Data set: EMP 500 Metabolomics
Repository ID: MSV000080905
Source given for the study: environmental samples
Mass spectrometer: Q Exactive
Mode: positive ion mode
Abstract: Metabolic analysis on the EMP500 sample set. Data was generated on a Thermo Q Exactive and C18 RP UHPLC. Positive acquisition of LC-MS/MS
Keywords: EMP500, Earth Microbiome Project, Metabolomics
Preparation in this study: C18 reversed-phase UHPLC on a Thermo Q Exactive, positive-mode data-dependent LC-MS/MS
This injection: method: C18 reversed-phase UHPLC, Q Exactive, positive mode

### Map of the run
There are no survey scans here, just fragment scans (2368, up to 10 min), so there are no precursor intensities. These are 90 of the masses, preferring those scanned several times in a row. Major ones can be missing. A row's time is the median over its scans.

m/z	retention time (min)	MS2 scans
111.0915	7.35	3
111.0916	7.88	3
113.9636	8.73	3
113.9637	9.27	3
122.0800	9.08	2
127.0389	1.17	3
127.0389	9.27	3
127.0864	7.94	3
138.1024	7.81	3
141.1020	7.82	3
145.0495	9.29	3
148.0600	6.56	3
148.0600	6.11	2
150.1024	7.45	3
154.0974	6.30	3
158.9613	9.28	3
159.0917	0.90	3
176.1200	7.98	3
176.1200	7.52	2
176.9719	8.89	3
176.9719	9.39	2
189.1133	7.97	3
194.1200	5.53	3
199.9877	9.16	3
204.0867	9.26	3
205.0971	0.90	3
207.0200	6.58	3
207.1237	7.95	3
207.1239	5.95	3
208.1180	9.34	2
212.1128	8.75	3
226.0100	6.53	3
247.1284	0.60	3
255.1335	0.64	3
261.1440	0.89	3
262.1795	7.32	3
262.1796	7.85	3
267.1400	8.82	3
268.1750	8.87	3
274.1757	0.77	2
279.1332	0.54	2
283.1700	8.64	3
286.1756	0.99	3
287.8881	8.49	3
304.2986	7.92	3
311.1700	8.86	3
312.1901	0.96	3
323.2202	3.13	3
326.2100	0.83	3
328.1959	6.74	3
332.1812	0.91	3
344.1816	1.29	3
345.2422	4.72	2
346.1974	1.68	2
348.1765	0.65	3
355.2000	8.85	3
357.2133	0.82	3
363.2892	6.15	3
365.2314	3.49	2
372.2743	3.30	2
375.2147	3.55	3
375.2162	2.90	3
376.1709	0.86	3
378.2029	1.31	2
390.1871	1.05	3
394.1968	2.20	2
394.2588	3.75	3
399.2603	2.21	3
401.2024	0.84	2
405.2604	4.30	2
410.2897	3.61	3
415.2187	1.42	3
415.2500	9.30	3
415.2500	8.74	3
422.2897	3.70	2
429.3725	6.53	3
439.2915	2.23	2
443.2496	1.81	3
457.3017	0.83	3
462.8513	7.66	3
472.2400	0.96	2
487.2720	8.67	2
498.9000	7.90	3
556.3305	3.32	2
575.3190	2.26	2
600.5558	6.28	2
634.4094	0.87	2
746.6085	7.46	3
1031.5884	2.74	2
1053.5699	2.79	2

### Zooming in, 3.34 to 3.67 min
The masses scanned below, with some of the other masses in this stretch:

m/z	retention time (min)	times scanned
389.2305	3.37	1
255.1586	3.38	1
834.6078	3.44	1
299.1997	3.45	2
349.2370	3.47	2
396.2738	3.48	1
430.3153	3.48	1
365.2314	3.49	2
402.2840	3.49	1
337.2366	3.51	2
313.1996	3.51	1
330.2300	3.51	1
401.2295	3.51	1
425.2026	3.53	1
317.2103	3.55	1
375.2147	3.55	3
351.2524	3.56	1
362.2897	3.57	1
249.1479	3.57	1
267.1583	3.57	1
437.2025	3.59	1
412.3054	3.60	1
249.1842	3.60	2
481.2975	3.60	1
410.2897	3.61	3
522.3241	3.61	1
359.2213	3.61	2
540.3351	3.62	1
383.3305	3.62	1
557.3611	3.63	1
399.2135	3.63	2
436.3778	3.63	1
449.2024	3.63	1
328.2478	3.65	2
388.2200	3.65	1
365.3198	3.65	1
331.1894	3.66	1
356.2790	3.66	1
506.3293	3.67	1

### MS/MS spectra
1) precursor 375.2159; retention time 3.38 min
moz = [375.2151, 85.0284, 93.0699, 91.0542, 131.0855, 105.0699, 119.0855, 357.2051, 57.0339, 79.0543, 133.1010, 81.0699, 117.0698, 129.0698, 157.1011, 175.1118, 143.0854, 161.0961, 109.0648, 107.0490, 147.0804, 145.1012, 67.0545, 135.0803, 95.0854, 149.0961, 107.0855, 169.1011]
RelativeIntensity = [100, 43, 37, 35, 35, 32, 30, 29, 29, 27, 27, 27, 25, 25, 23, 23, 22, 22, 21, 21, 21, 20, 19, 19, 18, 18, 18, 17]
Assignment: Level 3: related to the [M+H]+ ion of Bufarenogin, CC12CCC(O)CC1CCC1C2C(=O)C(O)C2(C)C(c3ccc(=O)oc3)CCC12O, with -C2H2O (-42.0106 Da). So [M+H]+ of C22H30O5. Treat the relationship as a lead only.
Peaks:
- m/z 375.2151 precursor
- m/z 357.2051 C22H29O4+ (loss of H2O)
- m/z 169.1011 C13H13+
- m/z 161.0961 C11H13O+
- m/z 157.1011 C12H13+
- m/z 149.0961 C10H13O+
- m/z 147.0804 C10H11O+
- m/z 145.1012 C11H13+
- m/z 143.0854 C11H11+
- m/z 135.0803 C9H11O+
- m/z 133.1010 C10H13+
- m/z 131.0855 C10H11+
- m/z 129.0698 C10H9+
- m/z 119.0855 C9H11+
- m/z 117.0698 C9H9+
- m/z 109.0648 C7H9O+
- m/z 107.0855 C8H11+
- m/z 107.0490 C7H7O+
- m/z 105.0699 C8H9+
- m/z 95.0854 C7H11+
- m/z 93.0699 C7H9+
- m/z 91.0542 C7H7+
- m/z 81.0699 C6H9+
- m/z 79.0543 C6H7+
- m/z 67.0545 C5H7+

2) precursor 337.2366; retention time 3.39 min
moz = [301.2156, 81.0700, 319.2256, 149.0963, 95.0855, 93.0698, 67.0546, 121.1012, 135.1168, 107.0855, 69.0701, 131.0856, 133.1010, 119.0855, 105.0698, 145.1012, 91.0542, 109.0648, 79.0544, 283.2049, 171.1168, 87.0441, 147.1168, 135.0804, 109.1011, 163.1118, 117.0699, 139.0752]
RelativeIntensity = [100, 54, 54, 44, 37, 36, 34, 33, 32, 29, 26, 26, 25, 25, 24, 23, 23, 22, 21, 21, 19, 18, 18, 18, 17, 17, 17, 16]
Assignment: C20H33O4+; most likely C20H32O4 as [M+H]+. No structure assigned.
Ranked candidates for C20H32O4 [M+H]+:
- PGB1, CCCCCC(O)C=CC1=C(CCCCCCC(=O)O)C(=O)CC1: 0.16
- other: 0.84
Peaks:
- m/z 319.2256 C20H31O3+ (loss of H2O)
- m/z 301.2156 C20H29O2+ (loss of 2 H2O)
- m/z 283.2049 C20H27O+ (loss of 3 H2O)
- m/z 171.1168 C13H15+
- m/z 163.1118 C11H15O+
- m/z 149.0963 C10H13O+
- m/z 147.1168 C11H15+
- m/z 145.1012 C11H13+
- m/z 139.0752 C8H11O2+
- m/z 135.1168 C10H15+
- m/z 135.0804 C9H11O+
- m/z 133.1010 C10H13+
- m/z 131.0856 C10H11+
- m/z 121.1012 C9H13+
- m/z 119.0855 C9H11+
- m/z 117.0699 C9H9+
- m/z 109.1011 C8H13+
- m/z 109.0648 C7H9O+
- m/z 107.0855 C8H11+
- m/z 105.0698 C8H9+
- m/z 95.0855 C7H11+
- m/z 93.0698 C7H9+
- m/z 91.0542 C7H7+
- m/z 87.0441 C4H7O2+
- m/z 81.0700 C6H9+
- m/z 79.0544 C6H7+
- m/z 69.0701 C5H9+
- m/z 67.0546 C5H7+

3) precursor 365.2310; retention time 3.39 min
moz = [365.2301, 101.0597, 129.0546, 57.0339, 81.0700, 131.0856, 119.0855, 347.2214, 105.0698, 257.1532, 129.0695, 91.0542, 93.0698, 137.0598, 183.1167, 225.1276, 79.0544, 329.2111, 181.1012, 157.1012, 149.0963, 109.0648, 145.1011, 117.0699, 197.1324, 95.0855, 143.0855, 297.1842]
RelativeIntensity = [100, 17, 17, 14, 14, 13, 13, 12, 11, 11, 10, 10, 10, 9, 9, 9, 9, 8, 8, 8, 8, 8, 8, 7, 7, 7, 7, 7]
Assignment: Ion formula C21H33O5+; adduct and structure open.
Peaks:
- m/z 365.2301 precursor
- m/z 347.2214 C21H31O4+ (loss of H2O)
- m/z 329.2111 C21H29O3+ (loss of 2 H2O)
- m/z 297.1842 C20H25O2+
- m/z 197.1324 C15H17+
- m/z 183.1167 C14H15+
- m/z 181.1012 C14H13+
- m/z 157.1012 C12H13+
- m/z 149.0963 C10H13O+
- m/z 145.1011 C11H13+
- m/z 143.0855 C11H11+
- m/z 137.0598 C8H9O2+
- m/z 131.0856 C10H11+
- m/z 129.0695 C10H9+
- m/z 129.0546 C6H9O3+
- m/z 119.0855 C9H11+
- m/z 117.0699 C9H9+
- m/z 109.0648 C7H9O+
- m/z 105.0698 C8H9+
- m/z 101.0597 C5H9O2+
- m/z 95.0855 C7H11+
- m/z 93.0698 C7H9+
- m/z 91.0542 C7H7+
- m/z 81.0700 C6H9+
- m/z 79.0544 C6H7+
- m/z 57.0339 C3H5O+

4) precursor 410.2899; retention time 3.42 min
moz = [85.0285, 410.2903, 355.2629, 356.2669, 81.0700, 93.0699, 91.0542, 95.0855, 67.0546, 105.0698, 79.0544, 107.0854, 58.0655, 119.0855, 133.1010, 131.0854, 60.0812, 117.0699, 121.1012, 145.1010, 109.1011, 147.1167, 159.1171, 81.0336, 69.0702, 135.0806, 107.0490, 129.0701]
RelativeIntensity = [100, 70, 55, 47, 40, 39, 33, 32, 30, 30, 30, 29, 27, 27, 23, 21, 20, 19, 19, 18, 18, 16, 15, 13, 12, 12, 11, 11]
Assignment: Fragments are those of a acylcarnitine. Mass fits CAR 16:3;O, C23H39NO5, as [M+H]+.
Peaks:
- m/z 410.2903 precursor
- m/z 159.1171 C12H15+
- m/z 147.1167 C11H15+
- m/z 145.1010 C11H13+
- m/z 135.0806 C9H11O+
- m/z 133.1010 C10H13+
- m/z 131.0854 C10H11+
- m/z 129.0701 C10H9+
- m/z 121.1012 C9H13+
- m/z 119.0855 C9H11+
- m/z 117.0699 C9H9+
- m/z 109.1011 C8H13+
- m/z 107.0854 C8H11+
- m/z 107.0490 C7H7O+
- m/z 105.0698 C8H9+
- m/z 95.0855 C7H11+
- m/z 93.0699 C7H9+
- m/z 91.0542 C7H7+
- m/z 85.0285 C4H5O2+
- m/z 81.0700 C6H9+
- m/z 81.0336 C5H5O+
- m/z 79.0544 C6H7+
- m/z 69.0702 C5H9+
- m/z 67.0546 C5H7+
- m/z 60.0812 C3H10N+
- m/z 58.0655 C3H8N+

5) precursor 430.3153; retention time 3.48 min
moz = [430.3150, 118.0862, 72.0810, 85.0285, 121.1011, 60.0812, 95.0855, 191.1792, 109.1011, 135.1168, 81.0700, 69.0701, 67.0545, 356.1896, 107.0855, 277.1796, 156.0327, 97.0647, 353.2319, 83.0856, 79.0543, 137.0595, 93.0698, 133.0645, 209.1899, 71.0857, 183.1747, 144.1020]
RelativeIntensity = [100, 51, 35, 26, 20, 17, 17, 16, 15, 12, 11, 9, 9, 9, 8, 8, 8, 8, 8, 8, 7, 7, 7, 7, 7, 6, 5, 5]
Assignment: [M+H]+ of CAR 16:1;O2, C23H43NO6 (rule-based lipid annotation).
Peaks:
- m/z 430.3150 precursor
- m/z 353.2319 C20H33O5+
- m/z 209.1899 C14H25O+
- m/z 191.1792 C14H23+
- m/z 183.1747 C12H23O+
- m/z 144.1020 C7H14NO2+
- m/z 137.0595 C8H9O2+
- m/z 135.1168 C10H15+
- m/z 133.0645 C9H9O+
- m/z 121.1011 C9H13+
- m/z 118.0862 C5H12NO2+
- m/z 109.1011 C8H13+
- m/z 107.0855 C8H11+
- m/z 97.0647 C6H9O+
- m/z 95.0855 C7H11+
- m/z 93.0698 C7H9+
- m/z 85.0285 C4H5O2+
- m/z 83.0856 C6H11+
- m/z 81.0700 C6H9+
- m/z 79.0543 C6H7+
- m/z 72.0810 C4H10N+
- m/z 71.0857 C5H11+
- m/z 69.0701 C5H9+
- m/z 67.0545 C5H7+
- m/z 60.0812 C3H10N+

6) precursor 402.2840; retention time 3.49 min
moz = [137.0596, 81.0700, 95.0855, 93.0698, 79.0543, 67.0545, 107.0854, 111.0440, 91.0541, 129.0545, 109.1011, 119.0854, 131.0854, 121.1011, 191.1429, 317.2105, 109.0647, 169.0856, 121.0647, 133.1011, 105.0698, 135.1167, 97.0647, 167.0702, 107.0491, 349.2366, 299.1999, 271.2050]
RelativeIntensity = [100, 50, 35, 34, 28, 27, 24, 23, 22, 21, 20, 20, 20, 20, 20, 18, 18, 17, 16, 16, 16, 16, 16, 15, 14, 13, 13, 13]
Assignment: C21H40NO6+; most likely C21H36O6 as [M+NH4]+. No structure assigned. Likely class: Fatty Acyls.
Peaks:
- m/z 349.2366 C21H33O4+ (loss of 2 H2O + NH3)
- m/z 317.2105 C20H29O3+
- m/z 299.1999 C20H27O2+
- m/z 271.2050 C19H27O+
- m/z 191.1429 C13H19O+
- m/z 169.0856 C9H13O3+
- m/z 167.0702 C9H11O3+
- m/z 137.0596 C8H9O2+
- m/z 135.1167 C10H15+
- m/z 133.1011 C10H13+
- m/z 131.0854 C10H11+
- m/z 129.0545 C6H9O3+
- m/z 121.1011 C9H13+
- m/z 121.0647 C8H9O+
- m/z 119.0854 C9H11+
- m/z 111.0440 C6H7O2+
- m/z 109.1011 C8H13+
- m/z 109.0647 C7H9O+
- m/z 107.0854 C8H11+
- m/z 107.0491 C7H7O+
- m/z 105.0698 C8H9+
- m/z 97.0647 C6H9O+
- m/z 95.0855 C7H11+
- m/z 93.0698 C7H9+
- m/z 91.0541 C7H7+
- m/z 81.0700 C6H9+
- m/z 79.0543 C6H7+
- m/z 67.0545 C5H7+

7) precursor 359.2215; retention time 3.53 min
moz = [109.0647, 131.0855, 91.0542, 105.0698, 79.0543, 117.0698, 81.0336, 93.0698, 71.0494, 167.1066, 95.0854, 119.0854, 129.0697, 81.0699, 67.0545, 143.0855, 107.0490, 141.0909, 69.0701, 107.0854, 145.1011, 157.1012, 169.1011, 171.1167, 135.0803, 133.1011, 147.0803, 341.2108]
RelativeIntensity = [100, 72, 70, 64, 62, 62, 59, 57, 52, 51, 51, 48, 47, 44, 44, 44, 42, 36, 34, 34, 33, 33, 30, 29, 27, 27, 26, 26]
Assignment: C22H31O4+; most likely C22H30O4 as [M+H]+. No structure assigned.
Ranked candidates for C22H30O4 [M+H]+:
- Canrenoic acid, CC12CCC(=O)C=C1C=CC1C2CCC2(C)C1CCC2(O)CCC(=O)O: 0.23
- 13-epi-13-J4-NeuroP, CCC1C(=O)C=CC1C=CC(O)CC=CCC=CCC=CCCC(=O)O: 0.04
- other: 0.73
Peaks:
- m/z 341.2108 C22H29O3+ (loss of H2O)
- m/z 171.1167 C13H15+
- m/z 169.1011 C13H13+
- m/z 167.1066 C10H15O2+
- m/z 157.1012 C12H13+
- m/z 147.0803 C10H11O+
- m/z 145.1011 C11H13+
- m/z 143.0855 C11H11+
- m/z 141.0909 C8H13O2+
- m/z 135.0803 C9H11O+
- m/z 133.1011 C10H13+
- m/z 131.0855 C10H11+
- m/z 129.0697 C10H9+
- m/z 119.0854 C9H11+
- m/z 117.0698 C9H9+
- m/z 109.0647 C7H9O+
- m/z 107.0854 C8H11+
- m/z 107.0490 C7H7O+
- m/z 105.0698 C8H9+
- m/z 95.0854 C7H11+
- m/z 93.0698 C7H9+
- m/z 91.0542 C7H7+
- m/z 81.0699 C6H9+
- m/z 81.0336 C5H5O+
- m/z 79.0543 C6H7+
- m/z 71.0494 C4H7O+
- m/z 69.0701 C5H9+
- m/z 67.0545 C5H7+

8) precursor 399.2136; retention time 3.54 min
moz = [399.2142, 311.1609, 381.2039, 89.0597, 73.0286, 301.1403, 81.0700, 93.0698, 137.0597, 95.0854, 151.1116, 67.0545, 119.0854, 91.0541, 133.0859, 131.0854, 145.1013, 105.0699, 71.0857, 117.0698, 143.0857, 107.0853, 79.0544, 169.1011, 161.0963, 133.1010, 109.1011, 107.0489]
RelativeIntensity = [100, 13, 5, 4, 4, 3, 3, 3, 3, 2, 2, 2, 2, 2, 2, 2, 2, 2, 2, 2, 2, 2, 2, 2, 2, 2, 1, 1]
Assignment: Ion formula probably C22H32NaO5+. A better scan would help confirm this.
Peaks:
- m/z 399.2142 precursor
- m/z 381.2039 C22H30NaO4+ (loss of H2O)
- m/z 311.1609 C18H24NaO3+ (loss of C4H8O2)
- m/z 301.1403 C16H22NaO4+ (loss of C6H10O)
- m/z 169.1011 C13H13+
- m/z 161.0963 C11H13O+
- m/z 151.1116 C10H15O+
- m/z 145.1013 C11H13+
- m/z 143.0857 C11H11+
- m/z 137.0597 C8H9O2+
- m/z 133.1010 C10H13+
- m/z 131.0854 C10H11+
- m/z 119.0854 C9H11+
- m/z 117.0698 C9H9+
- m/z 109.1011 C8H13+
- m/z 107.0853 C8H11+
- m/z 107.0489 C7H7O+
- m/z 105.0699 C8H9+
- m/z 95.0854 C7H11+
- m/z 93.0698 C7H9+
- m/z 91.0541 C7H7+
- m/z 81.0700 C6H9+
- m/z 79.0544 C6H7+
- m/z 73.0286 C3H5O2+
- m/z 71.0857 C5H11+
- m/z 67.0545 C5H7+

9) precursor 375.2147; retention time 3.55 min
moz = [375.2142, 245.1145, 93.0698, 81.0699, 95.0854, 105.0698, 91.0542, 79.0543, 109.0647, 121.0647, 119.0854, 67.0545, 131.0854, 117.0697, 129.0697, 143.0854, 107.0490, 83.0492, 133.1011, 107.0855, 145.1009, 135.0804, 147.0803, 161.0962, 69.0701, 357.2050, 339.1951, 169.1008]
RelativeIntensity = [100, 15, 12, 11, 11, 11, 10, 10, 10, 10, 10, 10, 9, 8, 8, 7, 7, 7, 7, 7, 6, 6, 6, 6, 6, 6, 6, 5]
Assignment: Ion formula probably C22H31O5+.
Peaks:
- m/z 375.2142 precursor
- m/z 357.2050 C22H29O4+ (loss of H2O)
- m/z 339.1951 C22H27O3+ (loss of 2 H2O)
- m/z 169.1008 C13H13+
- m/z 161.0962 C11H13O+
- m/z 147.0803 C10H11O+
- m/z 145.1009 C11H13+
- m/z 143.0854 C11H11+
- m/z 135.0804 C9H11O+
- m/z 133.1011 C10H13+
- m/z 131.0854 C10H11+
- m/z 129.0697 C10H9+
- m/z 121.0647 C8H9O+
- m/z 119.0854 C9H11+
- m/z 117.0697 C9H9+
- m/z 109.0647 C7H9O+
- m/z 107.0855 C8H11+
- m/z 107.0490 C7H7O+
- m/z 105.0698 C8H9+
- m/z 95.0854 C7H11+
- m/z 93.0698 C7H9+
- m/z 91.0542 C7H7+
- m/z 83.0492 C5H7O+
- m/z 81.0699 C6H9+
- m/z 79.0543 C6H7+
- m/z 69.0701 C5H9+
- m/z 67.0545 C5H7+

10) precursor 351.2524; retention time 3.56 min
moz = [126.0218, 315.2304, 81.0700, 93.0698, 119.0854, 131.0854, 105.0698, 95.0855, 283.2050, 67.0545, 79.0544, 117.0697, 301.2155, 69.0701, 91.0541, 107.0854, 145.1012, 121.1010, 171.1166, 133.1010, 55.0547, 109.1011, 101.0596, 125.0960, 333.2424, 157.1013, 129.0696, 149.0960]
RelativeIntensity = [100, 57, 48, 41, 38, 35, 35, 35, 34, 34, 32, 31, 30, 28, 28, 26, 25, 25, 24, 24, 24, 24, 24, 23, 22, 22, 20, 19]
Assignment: Ion formula C21H35O4+; adduct and structure open.
Ranked candidates for C21H34O4 [M+H]+:
- Carboprostacyclin, CCCCCC(O)C=CC1C(O)CC2CC(=CCCCC(=O)O)CC21: 0.09
- other: 0.91
Peaks:
- m/z 333.2424 C21H33O3+ (loss of H2O)
- m/z 315.2304 C21H31O2+ (loss of 2 H2O)
- m/z 301.2155 C20H29O2+
- m/z 283.2050 C20H27O+
- m/z 171.1166 C13H15+
- m/z 157.1013 C12H13+
- m/z 149.0960 C10H13O+
- m/z 145.1012 C11H13+
- m/z 133.1010 C10H13+
- m/z 131.0854 C10H11+
- m/z 129.0696 C10H9+
- m/z 125.0960 C8H13O+
- m/z 121.1010 C9H13+
- m/z 119.0854 C9H11+
- m/z 117.0697 C9H9+
- m/z 109.1011 C8H13+
- m/z 107.0854 C8H11+
- m/z 105.0698 C8H9+
- m/z 101.0596 C5H9O2+
- m/z 95.0855 C7H11+
- m/z 93.0698 C7H9+
- m/z 91.0541 C7H7+
- m/z 81.0700 C6H9+
- m/z 79.0544 C6H7+
- m/z 69.0701 C5H9+
- m/z 67.0545 C5H7+
- m/z 55.0547 C4H7+

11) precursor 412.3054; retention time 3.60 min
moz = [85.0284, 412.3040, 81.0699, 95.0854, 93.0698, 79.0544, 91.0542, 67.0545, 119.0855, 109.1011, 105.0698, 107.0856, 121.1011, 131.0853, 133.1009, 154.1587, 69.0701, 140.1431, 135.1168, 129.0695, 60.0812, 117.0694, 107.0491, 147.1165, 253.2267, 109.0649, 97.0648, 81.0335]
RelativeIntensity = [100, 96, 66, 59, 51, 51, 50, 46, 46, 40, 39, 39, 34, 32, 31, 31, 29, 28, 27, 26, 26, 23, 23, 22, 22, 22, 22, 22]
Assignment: Lipid: CAR 16:2;O (C23H41NO5, [M+H]+).
Peaks:
- m/z 412.3040 precursor
- m/z 154.1587 C10H20N+
- m/z 147.1165 C11H15+
- m/z 140.1431 C9H18N+
- m/z 135.1168 C10H15+
- m/z 133.1009 C10H13+
- m/z 131.0853 C10H11+
- m/z 129.0695 C10H9+
- m/z 121.1011 C9H13+
- m/z 119.0855 C9H11+
- m/z 117.0694 C9H9+
- m/z 109.1011 C8H13+
- m/z 109.0649 C7H9O+
- m/z 107.0856 C8H11+
- m/z 107.0491 C7H7O+
- m/z 105.0698 C8H9+
- m/z 97.0648 C6H9O+
- m/z 95.0854 C7H11+
- m/z 93.0698 C7H9+
- m/z 91.0542 C7H7+
- m/z 85.0284 C4H5O2+
- m/z 81.0699 C6H9+
- m/z 81.0335 C5H5O+
- m/z 79.0544 C6H7+
- m/z 69.0701 C5H9+
- m/z 67.0545 C5H7+
- m/z 60.0812 C3H10N+

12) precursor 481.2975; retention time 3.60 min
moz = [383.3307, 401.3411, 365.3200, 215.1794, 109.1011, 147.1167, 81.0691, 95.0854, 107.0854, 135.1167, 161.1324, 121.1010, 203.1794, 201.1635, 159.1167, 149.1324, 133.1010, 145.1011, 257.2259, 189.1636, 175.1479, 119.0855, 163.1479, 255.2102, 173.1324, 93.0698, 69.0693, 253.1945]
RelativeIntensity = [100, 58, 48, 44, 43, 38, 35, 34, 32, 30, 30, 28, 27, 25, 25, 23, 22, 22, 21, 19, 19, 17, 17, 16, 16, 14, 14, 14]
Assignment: Ion formula C27H45O5S+; adduct and structure open.
Peaks:
- m/z 401.3411 C27H45O2+ (loss of SO3)
- m/z 383.3307 C27H43O+ (loss of H2O4S)
- m/z 257.2259 C19H29+
- m/z 255.2102 C19H27+
- m/z 253.1945 C19H25+
- m/z 215.1794 C16H23+
- m/z 203.1794 C15H23+
- m/z 201.1635 C15H21+
- m/z 189.1636 C14H21+
- m/z 175.1479 C13H19+
- m/z 173.1324 C13H17+
- m/z 163.1479 C12H19+
- m/z 161.1324 C12H17+
- m/z 159.1167 C12H15+
- m/z 149.1324 C11H17+
- m/z 147.1167 C11H15+
- m/z 145.1011 C11H13+
- m/z 135.1167 C10H15+
- m/z 133.1010 C10H13+
- m/z 121.1010 C9H13+
- m/z 119.0855 C9H11+
- m/z 109.1011 C8H13+
- m/z 107.0854 C8H11+
- m/z 95.0854 C7H11+
- m/z 93.0698 C7H9+
- m/z 81.0691 C6H9+
- m/z 69.0693 C5H9+

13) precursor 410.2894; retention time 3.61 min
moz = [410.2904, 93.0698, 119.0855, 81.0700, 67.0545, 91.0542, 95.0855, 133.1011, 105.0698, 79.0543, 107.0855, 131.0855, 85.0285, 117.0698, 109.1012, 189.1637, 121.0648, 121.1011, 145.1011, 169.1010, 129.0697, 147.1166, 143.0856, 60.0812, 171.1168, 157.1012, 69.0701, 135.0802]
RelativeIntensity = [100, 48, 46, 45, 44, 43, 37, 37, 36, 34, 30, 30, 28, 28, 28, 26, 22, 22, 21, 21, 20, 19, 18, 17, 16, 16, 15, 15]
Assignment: Fragments are those of a acylcarnitine. Mass fits CAR 16:3;O, C23H39NO5, as [M+H]+.
Peaks:
- m/z 410.2904 precursor
- m/z 189.1637 C14H21+
- m/z 171.1168 C13H15+
- m/z 169.1010 C13H13+
- m/z 157.1012 C12H13+
- m/z 147.1166 C11H15+
- m/z 145.1011 C11H13+
- m/z 143.0856 C11H11+
- m/z 135.0802 C9H11O+
- m/z 133.1011 C10H13+
- m/z 131.0855 C10H11+
- m/z 129.0697 C10H9+
- m/z 121.1011 C9H13+
- m/z 121.0648 C8H9O+
- m/z 119.0855 C9H11+
- m/z 117.0698 C9H9+
- m/z 109.1012 C8H13+
- m/z 107.0855 C8H11+
- m/z 105.0698 C8H9+
- m/z 95.0855 C7H11+
- m/z 93.0698 C7H9+
- m/z 91.0542 C7H7+
- m/z 85.0285 C4H5O2+
- m/z 81.0700 C6H9+
- m/z 79.0543 C6H7+
- m/z 69.0701 C5H9+
- m/z 67.0545 C5H7+
- m/z 60.0812 C3H10N+

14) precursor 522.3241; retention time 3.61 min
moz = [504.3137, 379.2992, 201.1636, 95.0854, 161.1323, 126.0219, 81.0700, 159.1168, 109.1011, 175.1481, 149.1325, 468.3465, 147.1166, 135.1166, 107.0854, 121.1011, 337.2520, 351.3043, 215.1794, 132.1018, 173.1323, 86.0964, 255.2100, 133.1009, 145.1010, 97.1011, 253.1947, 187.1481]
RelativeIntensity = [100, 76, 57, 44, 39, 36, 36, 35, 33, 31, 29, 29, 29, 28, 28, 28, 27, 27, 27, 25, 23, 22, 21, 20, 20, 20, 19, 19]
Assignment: Ion formula probably C29H48NO5S+.
Peaks:
- m/z 504.3137 C29H46NO4S+ (loss of H2O)
- m/z 379.2992 C27H39O+
- m/z 351.3043 C26H39+
- m/z 337.2520 C24H33O+
- m/z 255.2100 C19H27+
- m/z 253.1947 C19H25+
- m/z 215.1794 C16H23+
- m/z 201.1636 C15H21+
- m/z 187.1481 C14H19+
- m/z 175.1481 C13H19+
- m/z 173.1323 C13H17+
- m/z 161.1323 C12H17+
- m/z 159.1168 C12H15+
- m/z 149.1325 C11H17+
- m/z 147.1166 C11H15+
- m/z 145.1010 C11H13+
- m/z 135.1166 C10H15+
- m/z 133.1009 C10H13+
- m/z 132.1018 C6H14NO2+
- m/z 126.0219 C2H8NO3S+
- m/z 121.1011 C9H13+
- m/z 109.1011 C8H13+
- m/z 107.0854 C8H11+
- m/z 97.1011 C7H13+
- m/z 95.0854 C7H11+
- m/z 86.0964 C5H12N+
- m/z 81.0700 C6H9+

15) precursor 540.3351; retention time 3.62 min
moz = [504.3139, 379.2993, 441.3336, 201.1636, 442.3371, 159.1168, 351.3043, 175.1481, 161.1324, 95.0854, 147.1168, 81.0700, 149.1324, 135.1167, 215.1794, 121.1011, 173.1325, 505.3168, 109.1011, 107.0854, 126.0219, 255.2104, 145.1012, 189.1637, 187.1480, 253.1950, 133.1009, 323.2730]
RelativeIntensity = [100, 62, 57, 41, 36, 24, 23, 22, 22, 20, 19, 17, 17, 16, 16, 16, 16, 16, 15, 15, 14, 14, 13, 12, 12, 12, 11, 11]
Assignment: Ion formula probably C29H50NO6S+. A better scan would help confirm this.
Peaks:
- m/z 504.3139 C29H46NO4S+ (loss of 2 H2O)
- m/z 379.2993 C27H39O+
- m/z 351.3043 C26H39+
- m/z 323.2730 C24H35+
- m/z 255.2104 C19H27+
- m/z 253.1950 C19H25+
- m/z 215.1794 C16H23+
- m/z 201.1636 C15H21+
- m/z 189.1637 C14H21+
- m/z 187.1480 C14H19+
- m/z 175.1481 C13H19+
- m/z 173.1325 C13H17+
- m/z 161.1324 C12H17+
- m/z 159.1168 C12H15+
- m/z 149.1324 C11H17+
- m/z 147.1168 C11H15+
- m/z 145.1012 C11H13+
- m/z 135.1167 C10H15+
- m/z 133.1009 C10H13+
- m/z 126.0219 C2H8NO3S+
- m/z 121.1011 C9H13+
- m/z 109.1011 C8H13+
- m/z 107.0854 C8H11+
- m/z 95.0854 C7H11+
- m/z 81.0700 C6H9+

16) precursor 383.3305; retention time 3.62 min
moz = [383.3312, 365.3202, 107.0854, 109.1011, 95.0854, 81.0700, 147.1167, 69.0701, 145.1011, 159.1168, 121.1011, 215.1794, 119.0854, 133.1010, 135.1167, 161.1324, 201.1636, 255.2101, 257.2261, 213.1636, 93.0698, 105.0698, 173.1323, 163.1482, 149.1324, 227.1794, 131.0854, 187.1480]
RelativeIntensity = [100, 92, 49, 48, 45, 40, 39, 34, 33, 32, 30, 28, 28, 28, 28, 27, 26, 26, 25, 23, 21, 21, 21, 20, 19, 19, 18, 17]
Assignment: Ion formula C27H43O+; adduct and structure open. Likely class: Steroids and steroid derivatives.
Peaks:
- m/z 383.3312 precursor
- m/z 365.3202 C27H41+ (loss of H2O)
- m/z 257.2261 C19H29+
- m/z 255.2101 C19H27+
- m/z 227.1794 C17H23+
- m/z 215.1794 C16H23+
- m/z 213.1636 C16H21+
- m/z 201.1636 C15H21+
- m/z 187.1480 C14H19+
- m/z 173.1323 C13H17+
- m/z 163.1482 C12H19+
- m/z 161.1324 C12H17+
- m/z 159.1168 C12H15+
- m/z 149.1324 C11H17+
- m/z 147.1167 C11H15+
- m/z 145.1011 C11H13+
- m/z 135.1167 C10H15+
- m/z 133.1010 C10H13+
- m/z 131.0854 C10H11+
- m/z 121.1011 C9H13+
- m/z 119.0854 C9H11+
- m/z 109.1011 C8H13+
- m/z 107.0854 C8H11+
- m/z 105.0698 C8H9+
- m/z 95.0854 C7H11+
- m/z 93.0698 C7H9+
- m/z 81.0700 C6H9+
- m/z 69.0701 C5H9+

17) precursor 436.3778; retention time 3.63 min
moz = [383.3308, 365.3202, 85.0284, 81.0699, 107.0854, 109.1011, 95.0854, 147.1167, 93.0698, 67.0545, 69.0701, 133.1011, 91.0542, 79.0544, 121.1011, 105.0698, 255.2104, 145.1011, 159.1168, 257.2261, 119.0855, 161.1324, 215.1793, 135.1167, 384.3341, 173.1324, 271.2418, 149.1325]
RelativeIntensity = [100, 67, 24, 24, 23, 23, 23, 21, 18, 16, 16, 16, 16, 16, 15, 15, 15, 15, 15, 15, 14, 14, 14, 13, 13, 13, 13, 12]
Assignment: Level 3: related to the [M+NH4]+ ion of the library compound, CCC1C(O)C2C(CC(O)C3(C)C(C(C)CC(C)C(=O)O)CCC23)C2(C)CCC(O)CC12, with -O2 (-31.9898 Da). Likely C27H46O3, observed as [M+NH4]+. Treat the relationship as a lead only.
Peaks:
- m/z 383.3308 C27H43O+ (loss of 2 H2O + NH3)
- m/z 365.3202 C27H41+
- m/z 173.1324 C13H17+
- m/z 161.1324 C12H17+
- m/z 159.1168 C12H15+
- m/z 149.1325 C11H17+
- m/z 147.1167 C11H15+
- m/z 145.1011 C11H13+
- m/z 135.1167 C10H15+
- m/z 133.1011 C10H13+
- m/z 121.1011 C9H13+
- m/z 119.0855 C9H11+
- m/z 109.1011 C8H13+
- m/z 107.0854 C8H11+
- m/z 105.0698 C8H9+
- m/z 95.0854 C7H11+
- m/z 93.0698 C7H9+
- m/z 91.0542 C7H7+
- m/z 81.0699 C6H9+
- m/z 79.0544 C6H7+
- m/z 69.0701 C5H9+
- m/z 67.0545 C5H7+

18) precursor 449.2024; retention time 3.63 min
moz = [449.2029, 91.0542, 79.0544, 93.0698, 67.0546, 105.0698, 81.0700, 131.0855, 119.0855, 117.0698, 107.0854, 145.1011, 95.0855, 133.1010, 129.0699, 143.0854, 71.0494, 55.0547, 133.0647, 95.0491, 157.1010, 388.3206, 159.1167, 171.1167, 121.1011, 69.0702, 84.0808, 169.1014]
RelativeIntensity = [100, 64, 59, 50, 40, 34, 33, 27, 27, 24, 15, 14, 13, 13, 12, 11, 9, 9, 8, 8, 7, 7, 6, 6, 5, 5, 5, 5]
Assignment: Low-mass fragments fit 171.1167 C13H15+, 169.1014 C13H13+, 159.1167 C12H15+, 157.1010 C12H13+, 145.1011 C11H13+, 143.0854 C11H11+, 133.1010 C10H13+, 131.0855 C10H11+, 129.0699 C10H9+, 121.1011 C9H13+, 119.0855 C9H11+, 117.0698 C9H9+, 107.0854 C8H11+, 105.0698 C8H9+, 95.0855 C7H11+, 95.0491 C6H7O+, 93.0698 C7H9+, 91.0542 C7H7+, 84.0808 C5H10N+, 81.0700 C6H9+, 79.0544 C6H7+, 71.0494 C4H7O+, 69.0702 C5H9+, 67.0546 C5H7+, 55.0547 C4H7+. Ranked ion formulas (unconfirmed): C20H33O11+ 0.44.

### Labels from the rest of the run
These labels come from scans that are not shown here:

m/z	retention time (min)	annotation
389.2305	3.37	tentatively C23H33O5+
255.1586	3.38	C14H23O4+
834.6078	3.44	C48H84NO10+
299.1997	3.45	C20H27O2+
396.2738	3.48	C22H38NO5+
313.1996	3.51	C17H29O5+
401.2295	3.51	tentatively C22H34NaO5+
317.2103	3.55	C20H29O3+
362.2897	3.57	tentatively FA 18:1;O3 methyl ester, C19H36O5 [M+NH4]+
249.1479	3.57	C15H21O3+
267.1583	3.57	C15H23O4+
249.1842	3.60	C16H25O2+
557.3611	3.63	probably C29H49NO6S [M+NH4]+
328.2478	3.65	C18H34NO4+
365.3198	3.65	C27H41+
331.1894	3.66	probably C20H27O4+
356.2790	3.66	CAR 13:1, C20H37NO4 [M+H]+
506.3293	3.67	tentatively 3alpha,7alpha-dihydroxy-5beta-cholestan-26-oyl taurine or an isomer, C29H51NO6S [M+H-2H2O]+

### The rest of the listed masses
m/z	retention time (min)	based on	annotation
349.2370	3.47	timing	probably [M+H-2H2O]+ of the molecule that gives 402.2840 (C21H36O6)
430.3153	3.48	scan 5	CAR 16:1;O2, C23H43NO6 [M+H]+
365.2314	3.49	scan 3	C21H33O5+
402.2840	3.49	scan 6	probably C21H36O6 [M+NH4]+
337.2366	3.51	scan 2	probably C20H32O4 [M+H]+
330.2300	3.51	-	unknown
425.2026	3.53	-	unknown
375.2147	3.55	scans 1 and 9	probably C22H30O5 [M+H]+
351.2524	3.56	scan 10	C21H35O4+
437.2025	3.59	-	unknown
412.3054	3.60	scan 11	CAR 16:2;O, C23H41NO5 [M+H]+
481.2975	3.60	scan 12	C27H45O5S+
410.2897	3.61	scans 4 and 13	CAR 16:3;O, C23H39NO5 [M+H]+
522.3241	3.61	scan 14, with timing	probably [M+H-H2O]+ of the molecule that gives 557.3611 (C29H49NO6S)
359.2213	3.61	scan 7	probably C22H30O4 [M+H]+
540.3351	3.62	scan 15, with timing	probably [M+H]+ of the molecule that gives 557.3611 (C29H49NO6S)
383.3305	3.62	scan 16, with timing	probably [M+H-2H2O]+ of the molecule that gives 436.3778 (C27H46O3)
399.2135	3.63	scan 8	tentatively C22H32NaO5+
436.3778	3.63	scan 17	probably C27H46O3 [M+NH4]+
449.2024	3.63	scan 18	unknown
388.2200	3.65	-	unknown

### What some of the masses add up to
- At 3.49 min, 2 masses probably come from one molecule, C21H36O6: 402.2840 [M+NH4]+ and 349.2370 [M+H-2H2O]+.
- At 3.63 min, 3 masses probably come from one molecule, C29H49NO6S: 557.3611 [M+NH4]+, 540.3351 [M+H]+ and 522.3241 [M+H-H2O]+.
- At 3.63 min, 2 masses probably come from one molecule, C27H46O3: 436.3778 [M+NH4]+ and 383.3305 [M+H-2H2O]+.